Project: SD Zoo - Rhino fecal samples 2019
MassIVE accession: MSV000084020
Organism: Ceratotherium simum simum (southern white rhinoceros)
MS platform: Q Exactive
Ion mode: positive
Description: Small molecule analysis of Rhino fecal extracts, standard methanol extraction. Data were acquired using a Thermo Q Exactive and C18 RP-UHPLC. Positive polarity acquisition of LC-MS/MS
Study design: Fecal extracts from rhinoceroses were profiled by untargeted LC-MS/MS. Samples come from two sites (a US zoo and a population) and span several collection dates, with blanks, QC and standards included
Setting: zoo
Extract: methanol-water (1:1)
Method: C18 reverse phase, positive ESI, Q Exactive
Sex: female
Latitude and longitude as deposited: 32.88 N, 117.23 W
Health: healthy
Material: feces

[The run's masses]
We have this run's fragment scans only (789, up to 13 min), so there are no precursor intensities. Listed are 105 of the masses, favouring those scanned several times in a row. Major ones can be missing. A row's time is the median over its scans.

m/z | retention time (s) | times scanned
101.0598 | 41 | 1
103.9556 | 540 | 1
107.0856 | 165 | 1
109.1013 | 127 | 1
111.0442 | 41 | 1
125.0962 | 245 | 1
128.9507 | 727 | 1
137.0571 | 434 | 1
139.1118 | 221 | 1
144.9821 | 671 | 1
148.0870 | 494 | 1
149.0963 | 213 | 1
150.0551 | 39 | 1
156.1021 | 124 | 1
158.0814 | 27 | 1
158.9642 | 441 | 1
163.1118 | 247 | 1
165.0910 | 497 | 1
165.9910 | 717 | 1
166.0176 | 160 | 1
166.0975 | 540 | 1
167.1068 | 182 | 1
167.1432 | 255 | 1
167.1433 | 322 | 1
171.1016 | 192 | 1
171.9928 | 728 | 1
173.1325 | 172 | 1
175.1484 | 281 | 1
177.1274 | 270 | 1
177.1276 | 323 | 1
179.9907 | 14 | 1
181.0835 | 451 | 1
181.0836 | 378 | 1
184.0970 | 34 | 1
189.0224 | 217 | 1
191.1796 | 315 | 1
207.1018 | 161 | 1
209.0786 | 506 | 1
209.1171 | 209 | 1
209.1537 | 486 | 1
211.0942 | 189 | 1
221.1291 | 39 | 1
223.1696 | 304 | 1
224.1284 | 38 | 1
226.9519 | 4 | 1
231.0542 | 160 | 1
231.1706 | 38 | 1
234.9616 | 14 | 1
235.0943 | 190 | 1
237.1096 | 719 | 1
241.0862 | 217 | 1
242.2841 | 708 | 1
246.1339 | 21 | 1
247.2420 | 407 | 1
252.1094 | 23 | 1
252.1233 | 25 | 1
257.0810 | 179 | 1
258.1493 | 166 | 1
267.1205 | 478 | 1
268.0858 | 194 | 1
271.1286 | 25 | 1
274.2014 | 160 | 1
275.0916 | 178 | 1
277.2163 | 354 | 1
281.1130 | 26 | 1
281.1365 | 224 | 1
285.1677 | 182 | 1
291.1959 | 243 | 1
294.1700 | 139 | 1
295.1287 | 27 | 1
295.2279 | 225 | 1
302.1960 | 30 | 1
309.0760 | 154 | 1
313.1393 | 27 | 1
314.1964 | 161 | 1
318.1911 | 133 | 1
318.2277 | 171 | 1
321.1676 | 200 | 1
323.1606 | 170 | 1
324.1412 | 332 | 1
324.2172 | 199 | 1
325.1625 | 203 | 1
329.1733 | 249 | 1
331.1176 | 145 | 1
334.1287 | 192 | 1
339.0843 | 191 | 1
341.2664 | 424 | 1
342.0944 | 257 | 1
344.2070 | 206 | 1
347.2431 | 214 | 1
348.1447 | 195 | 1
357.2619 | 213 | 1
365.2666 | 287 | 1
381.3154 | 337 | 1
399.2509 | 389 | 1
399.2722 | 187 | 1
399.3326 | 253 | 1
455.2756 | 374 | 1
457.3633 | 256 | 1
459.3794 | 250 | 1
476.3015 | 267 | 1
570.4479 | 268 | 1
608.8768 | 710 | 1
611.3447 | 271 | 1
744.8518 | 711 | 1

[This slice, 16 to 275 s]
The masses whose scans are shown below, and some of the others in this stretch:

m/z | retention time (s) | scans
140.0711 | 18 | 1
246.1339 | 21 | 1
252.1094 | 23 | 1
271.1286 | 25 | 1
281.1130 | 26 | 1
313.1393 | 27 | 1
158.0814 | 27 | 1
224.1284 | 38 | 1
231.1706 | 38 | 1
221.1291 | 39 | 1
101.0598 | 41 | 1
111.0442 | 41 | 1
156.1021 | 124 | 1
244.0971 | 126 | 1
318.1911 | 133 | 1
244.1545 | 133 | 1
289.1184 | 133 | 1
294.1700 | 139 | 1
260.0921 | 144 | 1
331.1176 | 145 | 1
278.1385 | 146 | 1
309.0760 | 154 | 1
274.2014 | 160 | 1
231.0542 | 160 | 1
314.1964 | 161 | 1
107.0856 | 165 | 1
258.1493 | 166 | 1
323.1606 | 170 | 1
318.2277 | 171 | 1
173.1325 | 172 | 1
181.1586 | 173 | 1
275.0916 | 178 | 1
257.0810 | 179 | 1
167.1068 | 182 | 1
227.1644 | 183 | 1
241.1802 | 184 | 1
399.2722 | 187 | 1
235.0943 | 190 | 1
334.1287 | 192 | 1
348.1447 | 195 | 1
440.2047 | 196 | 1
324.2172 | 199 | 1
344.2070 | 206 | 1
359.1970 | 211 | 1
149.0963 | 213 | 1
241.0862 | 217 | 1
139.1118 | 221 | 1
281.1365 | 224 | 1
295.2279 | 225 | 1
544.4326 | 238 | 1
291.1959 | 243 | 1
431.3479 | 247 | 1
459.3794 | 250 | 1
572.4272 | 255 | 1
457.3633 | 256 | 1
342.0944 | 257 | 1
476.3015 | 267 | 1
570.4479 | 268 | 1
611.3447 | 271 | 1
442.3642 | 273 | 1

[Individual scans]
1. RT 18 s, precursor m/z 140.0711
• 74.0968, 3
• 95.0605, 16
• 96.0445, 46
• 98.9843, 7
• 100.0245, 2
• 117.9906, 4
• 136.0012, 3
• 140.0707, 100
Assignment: Ion formula C7H10NO2+; adduct and structure open. Possibly formed in the source. (p = 0.93).
Annotated peaks: m/z 96.0445 C5H6NO+; m/z 140.0707 C7H10NO2+ precursor

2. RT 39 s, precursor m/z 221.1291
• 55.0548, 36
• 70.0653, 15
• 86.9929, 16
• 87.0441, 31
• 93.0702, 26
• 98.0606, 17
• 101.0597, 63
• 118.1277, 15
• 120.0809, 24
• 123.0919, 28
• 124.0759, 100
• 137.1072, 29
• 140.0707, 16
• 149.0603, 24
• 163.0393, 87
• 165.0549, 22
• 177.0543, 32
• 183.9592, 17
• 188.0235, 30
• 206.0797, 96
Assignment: By mass alone: 140.0707 C7H10NO2+, 137.1072 C8H13N2+, 124.0759 C7H10NO+, 123.0919 C7H11N2+, 120.0809 C8H10N+, 101.0597 C5H9O2+, 98.0606 C5H8NO+, 93.0702 C7H9+, 87.0441 C4H7O2+, 70.0653 C4H8N+, 55.0548 C4H7+. No formula scored well. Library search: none.

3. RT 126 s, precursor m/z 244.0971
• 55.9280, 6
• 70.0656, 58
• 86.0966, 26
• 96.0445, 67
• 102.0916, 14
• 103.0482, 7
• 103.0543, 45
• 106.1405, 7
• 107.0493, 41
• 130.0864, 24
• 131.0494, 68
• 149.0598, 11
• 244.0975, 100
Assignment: Tentative composition C14H14NO3+. (p = 0.86).
Annotated peaks: m/z 70.0656 C4H8N+; m/z 96.0445 C5H6NO+; m/z 103.0543 C8H7+; m/z 107.0493 C7H7O+; m/z 131.0494 C9H7O+; m/z 149.0598 C9H9O2+; m/z 244.0975 C14H14NO3+ precursor

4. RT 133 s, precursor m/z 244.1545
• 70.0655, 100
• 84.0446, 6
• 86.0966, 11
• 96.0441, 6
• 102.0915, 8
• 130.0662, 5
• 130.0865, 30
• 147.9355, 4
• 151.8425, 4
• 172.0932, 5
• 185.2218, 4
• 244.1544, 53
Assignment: Ion formula C12H22NO4+; adduct and structure open. (p = 0.99).
Annotated peaks: m/z 70.0655 C4H8N+; m/z 84.0446 C4H6NO+; m/z 86.0966 C5H12N+; m/z 96.0441 C5H6NO+; m/z 102.0915 C5H12NO+; m/z 130.0662 C9H8N+; m/z 130.0865 C6H12NO2+; m/z 244.1544 C12H22NO4+ precursor

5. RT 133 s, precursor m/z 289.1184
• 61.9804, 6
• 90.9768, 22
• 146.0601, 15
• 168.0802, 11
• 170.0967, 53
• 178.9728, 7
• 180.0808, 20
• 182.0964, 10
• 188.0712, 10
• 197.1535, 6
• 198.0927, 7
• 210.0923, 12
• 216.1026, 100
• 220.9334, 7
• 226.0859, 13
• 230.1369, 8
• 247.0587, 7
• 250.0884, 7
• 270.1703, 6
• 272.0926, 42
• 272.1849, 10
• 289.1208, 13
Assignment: Tentatively O=C(O)CCC1NC(C(=O)O)Cc2c1[nH]c1ccccc21 (C15H16N2O4, [M+H]+). (p = 0.57). Likely class: Harmala alkaloids.
Annotated peaks: m/z 146.0601 C9H8NO+; m/z 168.0802 C12H10N+; m/z 170.0967 C12H12N+; m/z 180.0808 C13H10N+; m/z 182.0964 C13H12N+; m/z 188.0712 C11H10NO2+; m/z 210.0923 C14H12NO+; m/z 216.1026 C13H14NO2+; m/z 226.0859 C14H12NO2+; m/z 272.0926 C15H14NO4+; m/z 289.1208 C15H17N2O4+ precursor
Structure candidates for C15H16N2O4 [M+H]+, most likely first: 0.57 O=C(O)CCC1NC(C(=O)O)Cc2c1[nH]c1ccccc21; 0.04 O=C(O)CCC1(C(=O)O)NCCc2c1[nH]c1ccccc21; 0.39 other

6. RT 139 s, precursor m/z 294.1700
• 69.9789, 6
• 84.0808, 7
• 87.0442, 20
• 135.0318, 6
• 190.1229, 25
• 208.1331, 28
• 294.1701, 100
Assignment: Ion formula C16H24NO4+; adduct and structure open. (p = 0.98).
Annotated peaks: m/z 84.0808 C5H10N+; m/z 87.0442 C4H7O2+; m/z 135.0318 C7H5NO2+•; m/z 190.1229 C12H16NO+; m/z 208.1331 C12H18NO2+; m/z 294.1701 C16H24NO4+ precursor

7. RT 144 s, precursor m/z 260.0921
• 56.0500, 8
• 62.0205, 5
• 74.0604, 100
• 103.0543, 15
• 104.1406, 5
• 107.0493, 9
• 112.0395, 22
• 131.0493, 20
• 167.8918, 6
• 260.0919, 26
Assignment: Ion formula C14H14NO4+; adduct and structure open. (p = 0.99).
Annotated peaks: m/z 56.0500 C3H6N+; m/z 74.0604 C3H8NO+; m/z 103.0543 C8H7+; m/z 107.0493 C7H7O+; m/z 112.0395 C5H6NO2+; m/z 131.0493 C9H7O+; m/z 260.0919 C14H14NO4+ precursor

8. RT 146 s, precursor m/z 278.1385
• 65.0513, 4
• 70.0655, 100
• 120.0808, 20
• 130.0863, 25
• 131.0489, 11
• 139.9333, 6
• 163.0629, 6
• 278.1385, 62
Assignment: Ion formula C15H20NO4+; adduct and structure open. (p = 0.99).
Annotated peaks: m/z 70.0655 C4H8N+; m/z 120.0808 C8H10N+; m/z 130.0863 C6H12NO2+; m/z 131.0489 C9H7O+; m/z 278.1385 C15H20NO4+ precursor

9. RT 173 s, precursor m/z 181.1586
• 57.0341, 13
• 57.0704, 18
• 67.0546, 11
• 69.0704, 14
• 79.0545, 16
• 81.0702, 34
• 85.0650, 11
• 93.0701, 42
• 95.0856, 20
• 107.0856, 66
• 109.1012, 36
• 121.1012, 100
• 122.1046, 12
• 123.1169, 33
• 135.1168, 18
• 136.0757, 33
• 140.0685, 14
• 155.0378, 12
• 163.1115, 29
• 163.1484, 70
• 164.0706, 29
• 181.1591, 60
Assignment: Ion formula C12H21O+; adduct and structure open. (p = 1.00).
Annotated peaks: m/z 57.0341 C3H5O+; m/z 57.0704 C4H9+; m/z 67.0546 C5H7+; m/z 69.0704 C5H9+; m/z 79.0545 C6H7+; m/z 81.0702 C6H9+; m/z 85.0650 C5H9O+; m/z 93.0701 C7H9+; m/z 95.0856 C7H11+; m/z 107.0856 C8H11+; m/z 109.1012 C8H13+; m/z 121.1012 C9H13+; m/z 123.1169 C9H15+; m/z 135.1168 C10H15+; m/z 163.1484 C12H19+; m/z 181.1591 C12H21O+ precursor

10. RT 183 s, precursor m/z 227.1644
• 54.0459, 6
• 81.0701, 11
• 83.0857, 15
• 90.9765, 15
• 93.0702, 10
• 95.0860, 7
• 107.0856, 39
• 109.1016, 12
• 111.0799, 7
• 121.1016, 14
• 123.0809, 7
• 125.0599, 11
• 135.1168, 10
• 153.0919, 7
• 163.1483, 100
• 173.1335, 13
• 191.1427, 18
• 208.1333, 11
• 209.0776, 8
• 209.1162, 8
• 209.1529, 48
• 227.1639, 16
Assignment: C13H23O3+; most likely C13H22O3 as [M+H]+. No structure assigned. (p = 0.90).
Annotated peaks: m/z 81.0701 C6H9+; m/z 83.0857 C6H11+; m/z 93.0702 C7H9+; m/z 95.0860 C7H11+; m/z 107.0856 C8H11+; m/z 109.1016 C8H13+; m/z 111.0799 C7H11O+; m/z 121.1016 C9H13+; m/z 123.0809 C8H11O+; m/z 125.0599 C7H9O2+; m/z 135.1168 C10H15+; m/z 153.0919 C9H13O2+; m/z 163.1483 C12H19+; m/z 173.1335 C13H17+; m/z 191.1427 C13H19O+; m/z 227.1639 C13H23O3+ precursor

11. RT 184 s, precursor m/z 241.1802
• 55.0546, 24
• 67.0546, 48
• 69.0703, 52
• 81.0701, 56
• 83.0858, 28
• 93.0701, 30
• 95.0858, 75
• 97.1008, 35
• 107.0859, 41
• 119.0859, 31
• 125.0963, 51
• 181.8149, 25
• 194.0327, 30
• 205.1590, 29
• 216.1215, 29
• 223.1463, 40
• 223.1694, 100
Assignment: Ion formula C14H25O3+; adduct and structure open. (p = 0.95).
Annotated peaks: m/z 55.0546 C4H7+; m/z 67.0546 C5H7+; m/z 69.0703 C5H9+; m/z 81.0701 C6H9+; m/z 83.0858 C6H11+; m/z 93.0701 C7H9+; m/z 95.0858 C7H11+; m/z 97.1008 C7H13+; m/z 107.0859 C8H11+; m/z 119.0859 C9H11+; m/z 125.0963 C8H13O+; m/z 205.1590 C14H21O+; m/z 223.1694 C14H23O2+

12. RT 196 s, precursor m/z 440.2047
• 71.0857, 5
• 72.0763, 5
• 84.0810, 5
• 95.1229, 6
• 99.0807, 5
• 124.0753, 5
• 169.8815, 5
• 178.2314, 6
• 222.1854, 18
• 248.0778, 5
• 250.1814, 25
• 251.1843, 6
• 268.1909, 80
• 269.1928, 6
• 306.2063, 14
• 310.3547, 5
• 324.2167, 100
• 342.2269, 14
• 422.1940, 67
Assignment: Losses from the precursor: H2O to 422.1940, H3PO4 to 342.2269. By mass alone: 99.0807 C6H11O+, 84.0810 C5H10N+, 71.0857 C5H11+. No formula scored well. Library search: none.

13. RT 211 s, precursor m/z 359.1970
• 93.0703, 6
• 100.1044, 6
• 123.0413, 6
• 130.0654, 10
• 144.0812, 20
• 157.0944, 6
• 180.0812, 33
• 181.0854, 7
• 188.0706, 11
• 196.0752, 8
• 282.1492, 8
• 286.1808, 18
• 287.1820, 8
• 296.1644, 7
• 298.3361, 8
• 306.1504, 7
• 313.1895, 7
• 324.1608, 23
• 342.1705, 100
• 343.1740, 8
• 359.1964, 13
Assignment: C20H27N2O4+; most likely C20H26N2O4 as [M+H]+. No structure assigned. (p = 0.86).
Annotated peaks: m/z 93.0703 C7H9+; m/z 130.0654 C9H8N+; m/z 144.0812 C10H10N+; m/z 180.0812 C13H10N+; m/z 188.0706 C11H10NO2+; m/z 196.0752 C13H10NO+; m/z 282.1492 C18H20NO2+; m/z 286.1808 C18H24NO2+; m/z 296.1644 C19H22NO2+; m/z 324.1608 C20H22NO3+; m/z 342.1705 C20H24NO4+; m/z 359.1964 C20H27N2O4+ precursor
Structure candidates for C20H26N2O4 [M+H]+, most likely first: 0.17 O=C(O)CCCCCCCC1NC(C(=O)O)Cc2c1[nH]c1ccccc21 (in silico); 0.83 other

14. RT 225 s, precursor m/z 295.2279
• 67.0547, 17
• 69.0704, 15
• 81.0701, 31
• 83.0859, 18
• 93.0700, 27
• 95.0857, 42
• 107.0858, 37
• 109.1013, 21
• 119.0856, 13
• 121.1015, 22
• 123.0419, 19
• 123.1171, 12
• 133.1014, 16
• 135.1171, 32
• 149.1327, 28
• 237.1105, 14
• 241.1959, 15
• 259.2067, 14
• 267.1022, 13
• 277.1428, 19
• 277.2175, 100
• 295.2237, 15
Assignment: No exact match. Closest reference: FA 18:2;O3 ([M+H-2H2O]+ 293.2111), shifted by +2.0157 (+H2). Ion formula C18H31O3+. Treat the relationship as a lead only.
Annotated peaks: m/z 67.0547 C5H7+; m/z 69.0704 C5H9+; m/z 81.0701 C6H9+; m/z 83.0859 C6H11+; m/z 93.0700 C7H9+; m/z 95.0857 C7H11+; m/z 107.0858 C8H11+; m/z 109.1013 C8H13+; m/z 119.0856 C9H11+; m/z 121.1015 C9H13+; m/z 123.1171 C9H15+; m/z 133.1014 C10H13+; m/z 135.1171 C10H15+; m/z 149.1327 C11H17+; m/z 241.1959 C18H25+; m/z 259.2067 C18H27O+; m/z 277.2175 C18H29O2+; m/z 295.2237 C18H31O3+ precursor

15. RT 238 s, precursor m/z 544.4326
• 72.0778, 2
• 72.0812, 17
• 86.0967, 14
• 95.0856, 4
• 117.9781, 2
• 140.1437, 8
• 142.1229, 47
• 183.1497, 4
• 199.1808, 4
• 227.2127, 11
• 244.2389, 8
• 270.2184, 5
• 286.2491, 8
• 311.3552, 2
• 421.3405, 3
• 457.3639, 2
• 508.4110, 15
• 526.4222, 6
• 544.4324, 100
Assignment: C29H58N3O6+; most likely C29H57N3O6 as [M+H]+. No structure assigned. (p = 0.71).
Annotated peaks: m/z 72.0812 C4H10N+; m/z 86.0967 C5H12N+; m/z 95.0856 C7H11+; m/z 117.9781 C2NO5+; m/z 140.1437 C9H18N+; m/z 142.1229 C8H16NO+; m/z 183.1497 C10H19N2O+; m/z 199.1808 C11H23N2O+; m/z 227.2127 C13H27N2O+; m/z 244.2389 C13H30N3O+; m/z 270.2184 C14H28N3O2+; m/z 286.2491 C15H32N3O2+; m/z 457.3639 C25H49N2O5+; m/z 508.4110 C29H54N3O4+; m/z 526.4222 C29H56N3O5+; m/z 544.4324 C29H58N3O6+ precursor

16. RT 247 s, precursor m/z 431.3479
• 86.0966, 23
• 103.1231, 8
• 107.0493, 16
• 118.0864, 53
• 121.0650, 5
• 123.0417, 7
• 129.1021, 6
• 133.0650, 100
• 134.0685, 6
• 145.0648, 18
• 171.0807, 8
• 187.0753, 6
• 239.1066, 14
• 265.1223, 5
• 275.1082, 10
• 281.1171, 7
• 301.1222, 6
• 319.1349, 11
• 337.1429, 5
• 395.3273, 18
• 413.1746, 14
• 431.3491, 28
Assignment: Losses from the precursor: 2 H2O to 395.3273. Ranked ion formulas (unconfirmed): C23H47N2O5+, score 0.88. The first would be C23H46N2O5 as [M+H]+. If C23H47N2O5+: fragments: 395.3273 C23H43N2O3+, 187.0753 C12H11O2+, 171.0807 C12H11O+, 145.0648 C10H9O+, 133.0650 C9H9O+, 129.1021 C6H13N2O+, 121.0650 C8H9O+, 118.0864 C5H12NO2+, 107.0493 C7H7O+, 103.1231 C5H15N2+, 86.0966 C5H12N+. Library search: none.

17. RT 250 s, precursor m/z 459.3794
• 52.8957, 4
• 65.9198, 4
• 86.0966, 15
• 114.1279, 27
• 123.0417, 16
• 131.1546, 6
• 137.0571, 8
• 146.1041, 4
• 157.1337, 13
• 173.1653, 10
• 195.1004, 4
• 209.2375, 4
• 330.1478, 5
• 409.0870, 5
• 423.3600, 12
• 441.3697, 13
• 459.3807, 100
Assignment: Tentative composition C25H51N2O5+. This scan alone may not settle the call. (p = 0.87).
Annotated peaks: m/z 86.0966 C5H12N+; m/z 114.1279 C7H16N+; m/z 131.1546 C7H19N2+; m/z 157.1337 C8H17N2O+; m/z 173.1653 C9H21N2O+; m/z 423.3600 C25H47N2O3+; m/z 441.3697 C25H49N2O4+; m/z 459.3807 C25H51N2O5+ precursor

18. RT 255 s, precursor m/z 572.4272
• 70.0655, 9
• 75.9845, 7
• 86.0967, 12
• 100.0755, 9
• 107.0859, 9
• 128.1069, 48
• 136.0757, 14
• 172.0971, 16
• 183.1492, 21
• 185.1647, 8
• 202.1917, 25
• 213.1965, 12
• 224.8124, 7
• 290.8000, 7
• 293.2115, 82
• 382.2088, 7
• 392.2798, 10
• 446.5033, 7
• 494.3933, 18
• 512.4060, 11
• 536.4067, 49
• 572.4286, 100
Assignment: Losses from the precursor: 2 H2O to 536.4067, C2H4O2 to 512.4060. By mass alone: 172.0971 C8H14NO3+, 136.0757 C8H10NO+, 128.1069 C7H14NO+, 107.0859 C8H11+, 100.0755 C5H10NO+, 86.0967 C5H12N+, 70.0655 C4H8N+. Ranked ion formulas (unconfirmed): C30H58N3O7+, score 0.25. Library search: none.

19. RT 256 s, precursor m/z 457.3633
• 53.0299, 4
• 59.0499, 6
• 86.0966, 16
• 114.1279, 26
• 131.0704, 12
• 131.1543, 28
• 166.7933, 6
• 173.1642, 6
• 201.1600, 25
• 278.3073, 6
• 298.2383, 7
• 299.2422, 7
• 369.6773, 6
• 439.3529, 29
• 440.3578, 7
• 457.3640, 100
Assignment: Formula C25H48N2O5 ([M+H]+), rings plus double bonds: 3. No structure assigned.
Annotated peaks: m/z 59.0499 C3H7O+; m/z 86.0966 C5H12N+; m/z 114.1279 C7H16N+; m/z 131.0704 C6H11O3+; m/z 131.1543 C7H19N2+; m/z 173.1642 C9H21N2O+; m/z 201.1600 C10H21N2O2+; m/z 298.2383 C17H32NO3+; m/z 439.3529 C25H47N2O4+; m/z 457.3640 C25H49N2O5+ precursor

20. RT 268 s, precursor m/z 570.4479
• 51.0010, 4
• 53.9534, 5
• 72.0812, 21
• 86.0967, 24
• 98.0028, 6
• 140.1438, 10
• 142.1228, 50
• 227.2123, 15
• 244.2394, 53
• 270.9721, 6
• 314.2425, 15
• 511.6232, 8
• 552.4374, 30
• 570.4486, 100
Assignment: Ion formula C31H60N3O6+; adduct and structure open. (p = 0.93). Likely class: Fatty Acyls.
Annotated peaks: m/z 72.0812 C4H10N+; m/z 86.0967 C5H12N+; m/z 140.1438 C9H18N+; m/z 142.1228 C8H16NO+; m/z 227.2123 C13H27N2O+; m/z 244.2394 C13H30N3O+; m/z 552.4374 C31H58N3O5+; m/z 570.4486 C31H60N3O6+ precursor

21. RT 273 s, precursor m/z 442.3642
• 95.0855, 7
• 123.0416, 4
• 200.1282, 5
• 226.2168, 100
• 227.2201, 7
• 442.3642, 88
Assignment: Tentative composition C24H48N3O4+. (p = 0.66).
Annotated peaks: m/z 95.0855 C7H11+; m/z 200.1282 C10H18NO3+; m/z 226.2168 C14H28NO+; m/z 442.3642 C24H48N3O4+ precursor

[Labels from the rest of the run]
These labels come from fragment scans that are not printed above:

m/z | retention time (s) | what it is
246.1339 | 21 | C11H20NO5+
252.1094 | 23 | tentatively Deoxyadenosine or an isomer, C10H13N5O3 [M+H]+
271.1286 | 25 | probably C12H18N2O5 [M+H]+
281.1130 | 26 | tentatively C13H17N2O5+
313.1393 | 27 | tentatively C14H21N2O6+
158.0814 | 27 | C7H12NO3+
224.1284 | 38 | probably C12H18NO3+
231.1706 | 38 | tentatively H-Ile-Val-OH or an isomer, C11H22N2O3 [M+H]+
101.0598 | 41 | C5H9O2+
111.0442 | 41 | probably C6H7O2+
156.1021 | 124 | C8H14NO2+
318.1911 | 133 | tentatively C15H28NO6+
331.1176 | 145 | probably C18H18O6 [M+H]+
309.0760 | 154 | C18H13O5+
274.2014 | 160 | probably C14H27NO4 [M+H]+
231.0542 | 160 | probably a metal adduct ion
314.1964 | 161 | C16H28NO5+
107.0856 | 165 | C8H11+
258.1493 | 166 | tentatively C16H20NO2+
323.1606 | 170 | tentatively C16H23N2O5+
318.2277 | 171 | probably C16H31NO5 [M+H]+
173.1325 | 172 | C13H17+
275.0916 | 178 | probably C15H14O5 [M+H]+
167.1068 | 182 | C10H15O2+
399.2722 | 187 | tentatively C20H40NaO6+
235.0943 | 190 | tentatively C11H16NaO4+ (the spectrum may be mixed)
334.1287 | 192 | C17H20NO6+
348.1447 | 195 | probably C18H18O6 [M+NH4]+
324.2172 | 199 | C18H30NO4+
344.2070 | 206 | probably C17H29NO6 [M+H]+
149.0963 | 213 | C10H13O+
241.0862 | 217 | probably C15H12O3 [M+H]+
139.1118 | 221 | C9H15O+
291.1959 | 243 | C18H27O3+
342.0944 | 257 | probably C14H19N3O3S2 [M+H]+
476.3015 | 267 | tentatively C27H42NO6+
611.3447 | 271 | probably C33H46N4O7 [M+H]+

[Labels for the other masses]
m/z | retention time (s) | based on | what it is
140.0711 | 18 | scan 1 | probably C7H10NO2+
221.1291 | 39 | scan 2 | unassigned
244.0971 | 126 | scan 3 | tentatively C14H14NO3+
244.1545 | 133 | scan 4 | C12H22NO4+
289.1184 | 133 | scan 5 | tentatively O=C(O)CCC1NC(C(=O)O)Cc2c1[nH]c1ccccc21, C15H16N2O4 [M+H]+
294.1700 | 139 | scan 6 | C16H24NO4+
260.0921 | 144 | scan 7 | C14H14NO4+
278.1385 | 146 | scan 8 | C15H20NO4+
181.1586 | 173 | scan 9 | C12H21O+
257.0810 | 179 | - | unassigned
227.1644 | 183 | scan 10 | probably C13H22O3 [M+H]+
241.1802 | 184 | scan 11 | C14H25O3+
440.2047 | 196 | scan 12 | unassigned
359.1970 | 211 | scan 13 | probably C20H26N2O4 [M+H]+
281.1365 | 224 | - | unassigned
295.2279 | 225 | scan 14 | C18H31O3+
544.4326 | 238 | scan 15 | probably C29H57N3O6 [M+H]+
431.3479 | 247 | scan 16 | unassigned
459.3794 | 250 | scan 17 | tentatively C25H51N2O5+
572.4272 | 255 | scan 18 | unassigned
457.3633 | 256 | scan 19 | probably C25H48N2O5 [M+H]+
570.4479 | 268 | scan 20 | C31H60N3O6+
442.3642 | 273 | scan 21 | tentatively C24H48N3O4+